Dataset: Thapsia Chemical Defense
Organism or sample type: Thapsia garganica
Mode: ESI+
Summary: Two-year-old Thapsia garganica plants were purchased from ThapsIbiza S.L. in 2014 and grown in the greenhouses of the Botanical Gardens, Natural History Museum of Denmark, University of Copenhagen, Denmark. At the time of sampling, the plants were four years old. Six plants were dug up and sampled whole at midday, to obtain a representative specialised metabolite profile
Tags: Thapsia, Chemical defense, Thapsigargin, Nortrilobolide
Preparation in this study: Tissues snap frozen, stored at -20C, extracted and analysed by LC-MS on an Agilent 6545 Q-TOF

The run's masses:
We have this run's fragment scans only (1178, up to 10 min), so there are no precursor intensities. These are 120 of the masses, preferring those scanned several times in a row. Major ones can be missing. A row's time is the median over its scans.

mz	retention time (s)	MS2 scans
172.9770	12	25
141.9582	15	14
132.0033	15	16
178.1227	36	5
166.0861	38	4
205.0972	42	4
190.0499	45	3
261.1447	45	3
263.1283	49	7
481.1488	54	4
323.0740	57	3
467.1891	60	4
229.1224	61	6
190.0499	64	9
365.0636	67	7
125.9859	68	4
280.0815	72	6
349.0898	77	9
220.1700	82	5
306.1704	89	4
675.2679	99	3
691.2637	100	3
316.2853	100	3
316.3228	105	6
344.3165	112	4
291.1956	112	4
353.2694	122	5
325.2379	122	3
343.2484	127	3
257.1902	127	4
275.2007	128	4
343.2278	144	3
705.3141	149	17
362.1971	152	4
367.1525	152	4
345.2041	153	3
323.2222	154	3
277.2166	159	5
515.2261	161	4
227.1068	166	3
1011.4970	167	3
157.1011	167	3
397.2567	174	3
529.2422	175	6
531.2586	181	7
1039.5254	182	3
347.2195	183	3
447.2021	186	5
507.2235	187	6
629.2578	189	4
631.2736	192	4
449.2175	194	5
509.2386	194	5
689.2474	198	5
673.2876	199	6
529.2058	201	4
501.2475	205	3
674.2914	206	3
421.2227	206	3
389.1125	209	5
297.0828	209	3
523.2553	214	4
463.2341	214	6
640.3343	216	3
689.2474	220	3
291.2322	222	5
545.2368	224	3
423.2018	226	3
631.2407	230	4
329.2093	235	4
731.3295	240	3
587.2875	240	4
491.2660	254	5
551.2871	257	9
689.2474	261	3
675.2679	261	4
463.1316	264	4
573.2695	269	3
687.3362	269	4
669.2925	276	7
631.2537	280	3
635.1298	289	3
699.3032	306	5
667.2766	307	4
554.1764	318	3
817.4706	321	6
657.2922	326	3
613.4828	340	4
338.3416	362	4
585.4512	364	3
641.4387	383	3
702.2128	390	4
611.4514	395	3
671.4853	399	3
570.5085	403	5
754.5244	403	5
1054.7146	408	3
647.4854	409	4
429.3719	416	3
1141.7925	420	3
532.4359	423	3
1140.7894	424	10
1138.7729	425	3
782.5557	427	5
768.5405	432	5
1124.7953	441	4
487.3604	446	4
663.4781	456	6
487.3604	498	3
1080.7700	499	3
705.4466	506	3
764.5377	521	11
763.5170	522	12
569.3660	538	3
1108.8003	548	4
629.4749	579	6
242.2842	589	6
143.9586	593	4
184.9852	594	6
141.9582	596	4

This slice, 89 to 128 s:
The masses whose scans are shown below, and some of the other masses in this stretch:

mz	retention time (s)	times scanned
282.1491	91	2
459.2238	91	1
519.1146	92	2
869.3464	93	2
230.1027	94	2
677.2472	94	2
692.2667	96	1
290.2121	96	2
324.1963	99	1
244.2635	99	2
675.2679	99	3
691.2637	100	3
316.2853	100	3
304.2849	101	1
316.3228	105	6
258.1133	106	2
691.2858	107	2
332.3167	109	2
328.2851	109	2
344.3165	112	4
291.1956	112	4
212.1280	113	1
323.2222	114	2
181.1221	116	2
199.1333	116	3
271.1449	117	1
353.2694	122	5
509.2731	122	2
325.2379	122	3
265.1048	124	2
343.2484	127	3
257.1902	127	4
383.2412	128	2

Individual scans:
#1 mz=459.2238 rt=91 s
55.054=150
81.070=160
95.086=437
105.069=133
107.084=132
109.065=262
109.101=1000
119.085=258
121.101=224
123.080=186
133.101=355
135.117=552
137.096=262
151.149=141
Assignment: Tentatively CC1=CC(=O)CC(C)(C)C1CCC(C)OC1OC(COC(=O)CC(=O)O)C(O)C(O)C1O or a related isomer (C22H34O10, [M+H]+). Likely class: Fatty Acyls.
Chance of each structure for C22H34O10 [M+H]+:
CC1=CC(=O)CC(C)(C)C1CCC(C)OC1OC(COC(=O)CC(=O)O)C(O)C(O)C1O: 0.38
none of these: 0.62
Fragment ions:
55.054 = C4H7+
81.070 = C6H9+
95.086 = C7H11+
105.069 = C8H9+
109.065 = C7H9O+
109.101 = C8H13+
119.085 = C9H11+
121.101 = C9H13+
123.080 = C8H11O+
133.101 = C10H13+
135.117 = C10H15+
137.096 = C9H13O+

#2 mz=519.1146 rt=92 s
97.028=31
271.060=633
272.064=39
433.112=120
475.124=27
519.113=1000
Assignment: Likely O=C(O)CC(=O)OCC1OC(Oc2cc(O)c3c(=O)cc(-c4ccc(O)cc4)oc3c2)C(O)C(O)C1O or a close isomer (C24H22O13, [M+H]+).
Fragment ions:
97.028 = C5H5O2+
271.060 = C15H11O5+
433.112 = C21H21O10+ (C3H2O3 lost)
475.124 = C23H23O11+ (CO2 lost)
519.113 = precursor

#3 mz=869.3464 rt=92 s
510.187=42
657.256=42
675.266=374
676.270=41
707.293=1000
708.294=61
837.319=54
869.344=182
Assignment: Ion C42H53N4O16+, likely [M+H]+ of C42H52N4O16; structure open. Likely class: Tetrapyrroles and derivatives.
Fragment ions:
837.319 = C41H49N4O15+ (CH4O lost)
869.344 = precursor

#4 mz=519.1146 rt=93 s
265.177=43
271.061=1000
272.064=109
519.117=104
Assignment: Ion formula probably C24H23O13+.
Chance of each structure for C24H23O13 [M]+:
Pelargonidin 3-O-(6-O-malonyl-glucoside), O=C(O)CC(=O)OCC1OC(Oc2cc3c(O)cc(O)cc3[o+]c2-c2ccc(O)cc2)C(O)C(O)C1O: 0.33
none of these: 0.67
Fragment ions:
271.061 = C15H11O5+
519.117 = precursor

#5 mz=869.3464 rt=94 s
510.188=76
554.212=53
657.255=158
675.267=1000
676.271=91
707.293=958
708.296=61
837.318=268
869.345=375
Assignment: Ion C42H53N4O16+, likely [M+H]+ of C42H52N4O16; structure open. Likely class: Tetrapyrroles and derivatives.
Fragment ions:
837.318 = C41H49N4O15+ (CH4O lost)
869.345 = precursor

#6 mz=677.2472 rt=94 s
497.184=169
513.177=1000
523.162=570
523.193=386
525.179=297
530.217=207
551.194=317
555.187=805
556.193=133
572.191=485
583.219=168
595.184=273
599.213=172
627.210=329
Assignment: Tentative formulas, best first: C39H37N2O9+ 0.11. Precursor loses C6H12O6 to 497.184.

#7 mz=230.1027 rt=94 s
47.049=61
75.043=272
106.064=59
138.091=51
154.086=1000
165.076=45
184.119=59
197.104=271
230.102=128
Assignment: Ion formula probably C10H16NO5+.
Fragment ions:
47.049 = C2H7O+
75.043 = C3H7O2+
106.064 = C7H8N+
138.091 = C8H12NO+ (C2H4O4 lost)
154.086 = C8H12NO2+ (C2H4O3 lost)
165.076 = C6H13O5+ (C4H3N lost)
230.102 = precursor

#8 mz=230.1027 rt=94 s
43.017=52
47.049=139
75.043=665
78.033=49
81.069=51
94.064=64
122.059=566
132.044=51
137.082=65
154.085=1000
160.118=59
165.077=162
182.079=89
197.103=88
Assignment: Ion formula probably C10H16NO5+.
Fragment ions:
43.017 = C2H3O+
47.049 = C2H7O+
75.043 = C3H7O2+
78.033 = C5H4N+
81.069 = C6H9+
94.064 = C6H8N+
122.059 = C7H8NO+
132.044 = C8H6NO+
154.085 = C8H12NO2+ (C2H4O3 lost)
165.077 = C9H11NO2+•
182.079 = C9H12NO3+ (CH4O2 lost)

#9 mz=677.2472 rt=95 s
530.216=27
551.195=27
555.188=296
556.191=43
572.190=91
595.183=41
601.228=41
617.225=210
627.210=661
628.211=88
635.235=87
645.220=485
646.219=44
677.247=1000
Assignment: Tentative formulas, best first: C39H37N2O9+ 0.11. Precursor loses CH4O to 645.220, C2H2O to 635.235, C2H4O2 to 617.225.

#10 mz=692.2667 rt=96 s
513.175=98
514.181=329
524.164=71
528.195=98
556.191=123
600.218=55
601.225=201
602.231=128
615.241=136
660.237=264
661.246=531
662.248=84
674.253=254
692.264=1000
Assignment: Tentative formulas, best first: C32H42N3O14+ 0.33. Precursor loses H2O to 674.253, CH4O to 660.237.

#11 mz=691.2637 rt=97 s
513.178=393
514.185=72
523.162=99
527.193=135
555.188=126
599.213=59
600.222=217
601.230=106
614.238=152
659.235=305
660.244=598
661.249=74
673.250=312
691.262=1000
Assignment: Tentative formulas, best first: C38H40N2NaO9+ 0.39; C40H39N2O9+ 0.19; C31H47O15S+ 0.14. Precursor loses H2O to 673.250, CH4O to 659.235.

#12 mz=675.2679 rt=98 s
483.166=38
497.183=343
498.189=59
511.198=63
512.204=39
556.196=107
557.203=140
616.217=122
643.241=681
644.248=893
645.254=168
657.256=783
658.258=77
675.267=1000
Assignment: Tentative formulas, best first: C40H39N2O8+ 0.15. Precursor loses H2O to 657.256, CH4O to 643.241.

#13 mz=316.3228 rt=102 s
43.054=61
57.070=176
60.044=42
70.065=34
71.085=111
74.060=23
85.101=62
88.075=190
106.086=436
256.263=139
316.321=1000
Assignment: Ion C19H42NO2+, likely [M+H]+ of C19H41NO2; structure open.
Fragment ions:
43.054 = C3H7+
57.070 = C4H9+
60.044 = C2H6NO+
70.065 = C4H8N+
71.085 = C5H11+
74.060 = C3H8NO+
85.101 = C6H13+
88.075 = C4H10NO+
106.086 = C4H12NO2+
256.263 = C16H34NO+ (C3H8O lost)
316.321 = precursor

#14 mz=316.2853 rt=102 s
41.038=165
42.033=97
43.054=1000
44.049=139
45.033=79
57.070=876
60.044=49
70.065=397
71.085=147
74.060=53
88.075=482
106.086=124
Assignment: Ion C18H38NO3+, likely [M+H]+ of C18H37NO3; structure open.
Fragment ions:
41.038 = C3H5+
42.033 = C2H4N+
43.054 = C3H7+
44.049 = C2H6N+
45.033 = C2H5O+
57.070 = C4H9+
60.044 = C2H6NO+
70.065 = C4H8N+
71.085 = C5H11+
74.060 = C3H8NO+
88.075 = C4H10NO+
106.086 = C4H12NO2+

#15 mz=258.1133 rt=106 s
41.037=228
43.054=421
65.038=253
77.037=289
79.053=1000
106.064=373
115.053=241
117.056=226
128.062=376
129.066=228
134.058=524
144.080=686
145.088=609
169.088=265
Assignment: Ion formula probably C15H16NO3+.
Chance of each structure for C15H15NO3 [M+H]+:
Cc1ccccc1N1C(=O)C2C3CCC(O3)C2C1=O: 0.14
none of these: 0.86
Fragment ions:
43.054 = C3H7+
65.038 = C5H5+
77.037 = C6H5+
79.053 = C6H7+
106.064 = C7H8N+
115.053 = C9H7+
117.056 = C8H7N+•
128.062 = C10H8+•
134.058 = C8H8NO+
144.080 = C10H10N+
145.088 = C10H11N+•
169.088 = C12H11N+•

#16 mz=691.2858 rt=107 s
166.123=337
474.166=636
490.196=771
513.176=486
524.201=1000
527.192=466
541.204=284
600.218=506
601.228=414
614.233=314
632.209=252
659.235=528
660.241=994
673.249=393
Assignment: Precursor loses CH5N to 660.241, C3H9N to 632.209, C3H9NO2 to 600.218. Fragments with one fitting formula: 166.123 C10H16NO+.

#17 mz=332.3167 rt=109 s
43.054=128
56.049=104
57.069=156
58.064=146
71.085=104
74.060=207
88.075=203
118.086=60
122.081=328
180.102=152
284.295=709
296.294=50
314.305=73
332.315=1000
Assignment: Ion C19H42NO3+, likely [M+H]+ of C19H41NO3; structure open. A better scan would help confirm this.
Chance of each structure for C19H41NO3 [M+H]+:
CCCCCCCCCCCCCCC[N+]([O-])(CCO)CCO (in silico): 0.15
none of these: 0.85
Fragment ions:
43.054 = C3H7+
56.049 = C3H6N+
57.069 = C4H9+
58.064 = C3H8N+
71.085 = C5H11+
74.060 = C3H8NO+
88.075 = C4H10NO+
118.086 = C5H12NO2+
122.081 = C4H12NO3+
284.295 = C18H38NO+ (CH4O2 lost)
296.294 = C19H38NO+ (2 H2O lost)
314.305 = C19H40NO2+ (H2O lost)
332.315 = precursor

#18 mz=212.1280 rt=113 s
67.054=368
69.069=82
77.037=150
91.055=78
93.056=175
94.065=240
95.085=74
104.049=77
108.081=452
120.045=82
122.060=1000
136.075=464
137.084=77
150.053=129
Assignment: Ion C11H18NO3+, likely [M+H]+ of C11H17NO3; structure open.
Fragment ions:
67.054 = C5H7+
69.069 = C5H9+
77.037 = C6H5+
91.055 = C7H7+
93.056 = C6H7N+•
94.065 = C6H8N+
95.085 = C7H11+
104.049 = C7H6N+
108.081 = C7H10N+
122.060 = C7H8NO+ (C4H10O2 lost)
136.075 = C8H10NO+ (C3H8O2 lost)
150.053 = C8H8NO2+

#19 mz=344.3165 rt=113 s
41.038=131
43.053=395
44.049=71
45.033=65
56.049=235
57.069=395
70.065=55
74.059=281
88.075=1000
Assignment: Ion C20H42NO3+, likely [M+H]+ of C20H41NO3; structure open.
Fragment ions:
41.038 = C3H5+
43.053 = C3H7+
44.049 = C2H6N+
45.033 = C2H5O+
56.049 = C3H6N+
57.069 = C4H9+
70.065 = C4H8N+
74.059 = C3H8NO+
88.075 = C4H10NO+

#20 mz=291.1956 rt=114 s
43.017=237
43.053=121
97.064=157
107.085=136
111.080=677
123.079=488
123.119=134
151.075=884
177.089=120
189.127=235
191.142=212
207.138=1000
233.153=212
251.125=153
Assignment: Ion C18H27O3+, likely [M+H]+ of C18H26O3; structure open.
Fragment ions:
43.017 = C2H3O+
43.053 = C3H7+
97.064 = C6H9O+
107.085 = C8H11+
111.080 = C7H11O+
123.079 = C8H11O+
151.075 = C9H11O2+
177.089 = C11H13O2+
189.127 = C13H17O+
191.142 = C13H19O+
207.138 = C13H19O2+ (C5H8O lost)
233.153 = C15H21O2+ (C3H6O lost)

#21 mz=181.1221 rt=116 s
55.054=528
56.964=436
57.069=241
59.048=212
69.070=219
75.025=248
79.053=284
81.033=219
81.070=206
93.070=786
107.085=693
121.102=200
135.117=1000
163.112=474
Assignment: Ion C11H17O2+, likely [M+H]+ of C11H16O2; structure open.
Chance of each structure for C11H16O2 [M+H]+:
Dihydroactinidiolide, CC1(C)CCCC2(C)OC(=O)C=C12: 0.46
2-(3,3-dimethyl-2-bicyclo[2.2.1]heptanylidene)acetic acid, CC1(C)C(=CC(=O)O)C2CCC1C2: 0.04
5-[(E)-but-2-en-2-yl]-3-propan-2-ylideneoxolan-2-one, CC=C(C)C1CC(=C(C)C)C(=O)O1: 0.03
none of these: 0.47
Fragment ions:
55.054 = C4H7+
57.069 = C4H9+
59.048 = C3H7O+
69.070 = C5H9+
81.033 = C5H5O+
81.070 = C6H9+
93.070 = C7H9+ (C4H8O2 lost)
107.085 = C8H11+ (C3H6O2 lost)
135.117 = C10H15+ (CH2O2 lost)
163.112 = C11H15O+ (H2O lost)

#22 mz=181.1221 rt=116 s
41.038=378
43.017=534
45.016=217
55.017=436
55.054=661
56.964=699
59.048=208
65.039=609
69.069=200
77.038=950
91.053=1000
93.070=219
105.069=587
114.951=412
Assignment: [M+H]+ of C11H16O2; best candidate, uncertain: Dihydroactinidiolide, CC1(C)CCCC2(C)OC(=O)C=C12.
Chance of each structure for C11H16O2 [M+H]+:
Dihydroactinidiolide, CC1(C)CCCC2(C)OC(=O)C=C12: 0.70
4-(4-methylpent-3-enyl)-2,3-dihydropyran-6-one, CC(C)=CCCC1=CC(=O)OCC1: 0.07
none of these: 0.23
Fragment ions:
41.038 = C3H5+
43.017 = C2H3O+
55.017 = C3H3O+
55.054 = C4H7+
59.048 = C3H7O+
65.039 = C5H5+
69.069 = C5H9+
77.038 = C6H5+
91.053 = C7H7+ (C4H10O2 lost)
93.070 = C7H9+ (C4H8O2 lost)
105.069 = C8H9+ (C3H8O2 lost)

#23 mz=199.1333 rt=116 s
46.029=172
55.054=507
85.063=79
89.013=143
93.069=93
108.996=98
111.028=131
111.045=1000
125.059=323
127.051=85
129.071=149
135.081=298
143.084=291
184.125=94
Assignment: Ion C11H19O3+, likely [M+H]+ of C11H18O3; structure open.
Fragment ions:
55.054 = C4H7+
85.063 = C5H9O+
93.069 = C7H9+
111.045 = C6H7O2+ (C5H12O lost)
125.059 = C7H9O2+ (C4H10O lost)
135.081 = C9H11O+

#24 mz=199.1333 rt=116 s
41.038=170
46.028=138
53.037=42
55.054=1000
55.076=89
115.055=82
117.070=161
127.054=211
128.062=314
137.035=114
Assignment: Ion formula probably C11H19O3+.
Fragment ions:
41.038 = C3H5+
55.054 = C4H7+
117.070 = C9H9+

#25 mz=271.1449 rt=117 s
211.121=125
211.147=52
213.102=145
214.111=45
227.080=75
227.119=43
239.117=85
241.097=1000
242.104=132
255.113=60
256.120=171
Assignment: Ion C16H19N2O2+, likely [M+H]+ of C16H18N2O2; structure open.
Fragment ions:
211.121 = C14H15N2+ (C2H4O2 lost)
213.102 = C13H13N2O+ (C3H6O lost)
227.080 = C13H11N2O2+ (C3H8 lost)
227.119 = C14H15N2O+ (C2H4O lost)
239.117 = C15H15N2O+ (CH4O lost)
241.097 = C14H13N2O2+ (C2H6 lost)
242.104 = C14H14N2O2+•
255.113 = C15H15N2O2+ (CH4 lost)
256.120 = C15H16N2O2+•

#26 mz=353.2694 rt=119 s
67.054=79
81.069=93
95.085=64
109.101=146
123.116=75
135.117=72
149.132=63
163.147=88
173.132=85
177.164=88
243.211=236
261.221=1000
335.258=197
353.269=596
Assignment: A weak lead: MG 18:3, C21H36O4, [M+H]+.
Fragment ions:
67.054 = C5H7+
81.069 = C6H9+
95.085 = C7H11+
109.101 = C8H13+
123.116 = C9H15+
135.117 = C10H15+
149.132 = C11H17+
163.147 = C12H19+
173.132 = C13H17+
177.164 = C13H21+
243.211 = C18H27+
261.221 = C18H29O+ (C3H8O3 lost)
335.258 = C21H35O3+ (H2O lost)
353.269 = precursor

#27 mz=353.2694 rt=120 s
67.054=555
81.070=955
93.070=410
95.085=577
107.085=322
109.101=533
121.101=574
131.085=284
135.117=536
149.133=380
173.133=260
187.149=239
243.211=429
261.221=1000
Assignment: A weak lead: MG 18:3, C21H36O4, [M+H]+.
Fragment ions:
67.054 = C5H7+
81.070 = C6H9+
93.070 = C7H9+
95.085 = C7H11+
107.085 = C8H11+
109.101 = C8H13+
121.101 = C9H13+
131.085 = C10H11+
135.117 = C10H15+
149.133 = C11H17+
173.133 = C13H17+
243.211 = C18H27+
261.221 = C18H29O+ (C3H8O3 lost)

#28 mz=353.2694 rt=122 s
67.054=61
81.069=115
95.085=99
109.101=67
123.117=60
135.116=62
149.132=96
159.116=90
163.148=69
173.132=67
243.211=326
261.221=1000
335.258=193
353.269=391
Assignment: A weak lead: MG 18:3, C21H36O4, [M+H]+.
Fragment ions:
67.054 = C5H7+
81.069 = C6H9+
95.085 = C7H11+
109.101 = C8H13+
123.117 = C9H15+
135.116 = C10H15+
149.132 = C11H17+
159.116 = C12H15+
163.148 = C12H19+
173.132 = C13H17+
243.211 = C18H27+
261.221 = C18H29O+ (C3H8O3 lost)
335.258 = C21H35O3+ (H2O lost)
353.269 = precursor

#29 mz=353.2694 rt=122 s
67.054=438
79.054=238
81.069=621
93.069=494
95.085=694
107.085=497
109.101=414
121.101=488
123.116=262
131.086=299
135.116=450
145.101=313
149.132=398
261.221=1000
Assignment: Ion C21H37O4+, likely [M+H]+ of C21H36O4; structure open.
Fragment ions:
67.054 = C5H7+
79.054 = C6H7+
81.069 = C6H9+
93.069 = C7H9+
95.085 = C7H11+
107.085 = C8H11+
109.101 = C8H13+
121.101 = C9H13+
123.116 = C9H15+
131.086 = C10H11+
135.116 = C10H15+
145.101 = C11H13+
149.132 = C11H17+
261.221 = C18H29O+ (C3H8O3 lost)

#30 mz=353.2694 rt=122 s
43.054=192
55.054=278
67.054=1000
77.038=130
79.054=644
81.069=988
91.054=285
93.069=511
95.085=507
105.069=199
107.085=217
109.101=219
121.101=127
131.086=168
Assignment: Likely the lipid MG 18:3 (C21H36O4, [M+H]+).
Fragment ions:
43.054 = C3H7+
55.054 = C4H7+
67.054 = C5H7+
77.038 = C6H5+
79.054 = C6H7+
81.069 = C6H9+
91.054 = C7H7+
93.069 = C7H9+
95.085 = C7H11+
105.069 = C8H9+
107.085 = C8H11+
109.101 = C8H13+
121.101 = C9H13+
131.086 = C10H11+

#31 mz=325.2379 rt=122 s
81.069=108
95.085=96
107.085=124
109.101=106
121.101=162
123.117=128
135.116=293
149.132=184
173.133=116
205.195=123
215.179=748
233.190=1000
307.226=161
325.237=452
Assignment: Composition C19H33O4+; not identified further.
Fragment ions:
81.069 = C6H9+
95.085 = C7H11+
107.085 = C8H11+
109.101 = C8H13+
121.101 = C9H13+
123.117 = C9H15+
135.116 = C10H15+
149.132 = C11H17+
173.133 = C13H17+
205.195 = C15H25+
215.179 = C16H23+
233.190 = C16H25O+ (C3H8O3 lost)
307.226 = C19H31O3+ (H2O lost)
325.237 = precursor

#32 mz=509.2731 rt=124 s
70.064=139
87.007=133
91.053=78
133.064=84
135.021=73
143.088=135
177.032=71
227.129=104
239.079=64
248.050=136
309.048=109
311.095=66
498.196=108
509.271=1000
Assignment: Fragments with one fitting formula: 91.053 C7H7+, 87.007 C3H3O3+, 70.064 C4H8N+. Often a marker: 91.053 (benzyl or tropylium), 70.064 (proline immonium); isomers are possible.

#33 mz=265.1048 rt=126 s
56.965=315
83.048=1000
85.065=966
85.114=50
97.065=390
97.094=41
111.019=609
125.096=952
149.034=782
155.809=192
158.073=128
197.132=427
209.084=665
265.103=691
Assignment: Ion formula probably C12H18NaO5+. A better scan would help confirm this.
Fragment ions:
83.048 = C5H7O+
85.065 = C5H9O+
97.065 = C6H9O+
125.096 = C8H13O+
265.103 = precursor

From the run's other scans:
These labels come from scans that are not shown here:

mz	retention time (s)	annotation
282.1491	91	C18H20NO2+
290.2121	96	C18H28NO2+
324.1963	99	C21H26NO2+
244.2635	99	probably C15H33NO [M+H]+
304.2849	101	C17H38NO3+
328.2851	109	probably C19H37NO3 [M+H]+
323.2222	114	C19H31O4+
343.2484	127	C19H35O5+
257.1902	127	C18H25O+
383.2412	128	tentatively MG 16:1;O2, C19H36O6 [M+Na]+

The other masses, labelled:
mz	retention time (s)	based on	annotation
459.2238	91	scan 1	tentatively CC1=CC(=O)CC(C)(C)C1CCC(C)OC1OC(COC(=O)CC(=O)O)C(O)C(O)C1O or an isomer, C22H34O10 [M+H]+
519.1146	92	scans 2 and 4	likely O=C(O)CC(=O)OCC1OC(Oc2cc(O)c3c(=O)cc(-c4ccc(O)cc4)oc3c2)C(O)C(O)C1O or an isomer, C24H22O13 [M+H]+
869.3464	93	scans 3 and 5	probably C42H52N4O16 [M+H]+
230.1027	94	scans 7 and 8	tentatively C10H16NO5+
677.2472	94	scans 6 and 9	unknown
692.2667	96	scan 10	unknown
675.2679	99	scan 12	unknown
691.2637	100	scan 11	unknown
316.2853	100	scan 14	probably C18H37NO3 [M+H]+
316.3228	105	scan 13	probably C19H41NO2 [M+H]+
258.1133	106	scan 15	tentatively C15H16NO3+
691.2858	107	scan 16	unknown
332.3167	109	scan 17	probably C19H41NO3 [M+H]+
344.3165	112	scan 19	probably C20H41NO3 [M+H]+
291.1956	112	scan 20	probably C18H26O3 [M+H]+
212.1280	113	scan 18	probably C11H17NO3 [M+H]+
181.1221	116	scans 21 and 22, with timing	tentatively Dihydroactinidiolide, C11H16O2 [M+H]+, though it may just be [M+H-H2O]+ of the molecule that gives 199.1333 (C11H18O3)
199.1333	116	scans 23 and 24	probably C11H18O3 [M+H]+
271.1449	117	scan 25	probably C16H18N2O2 [M+H]+
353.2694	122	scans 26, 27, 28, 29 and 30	likely MG 18:3, C21H36O4 [M+H]+
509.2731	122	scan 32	unknown
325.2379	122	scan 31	C19H33O4+
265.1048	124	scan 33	tentatively C12H18NaO5+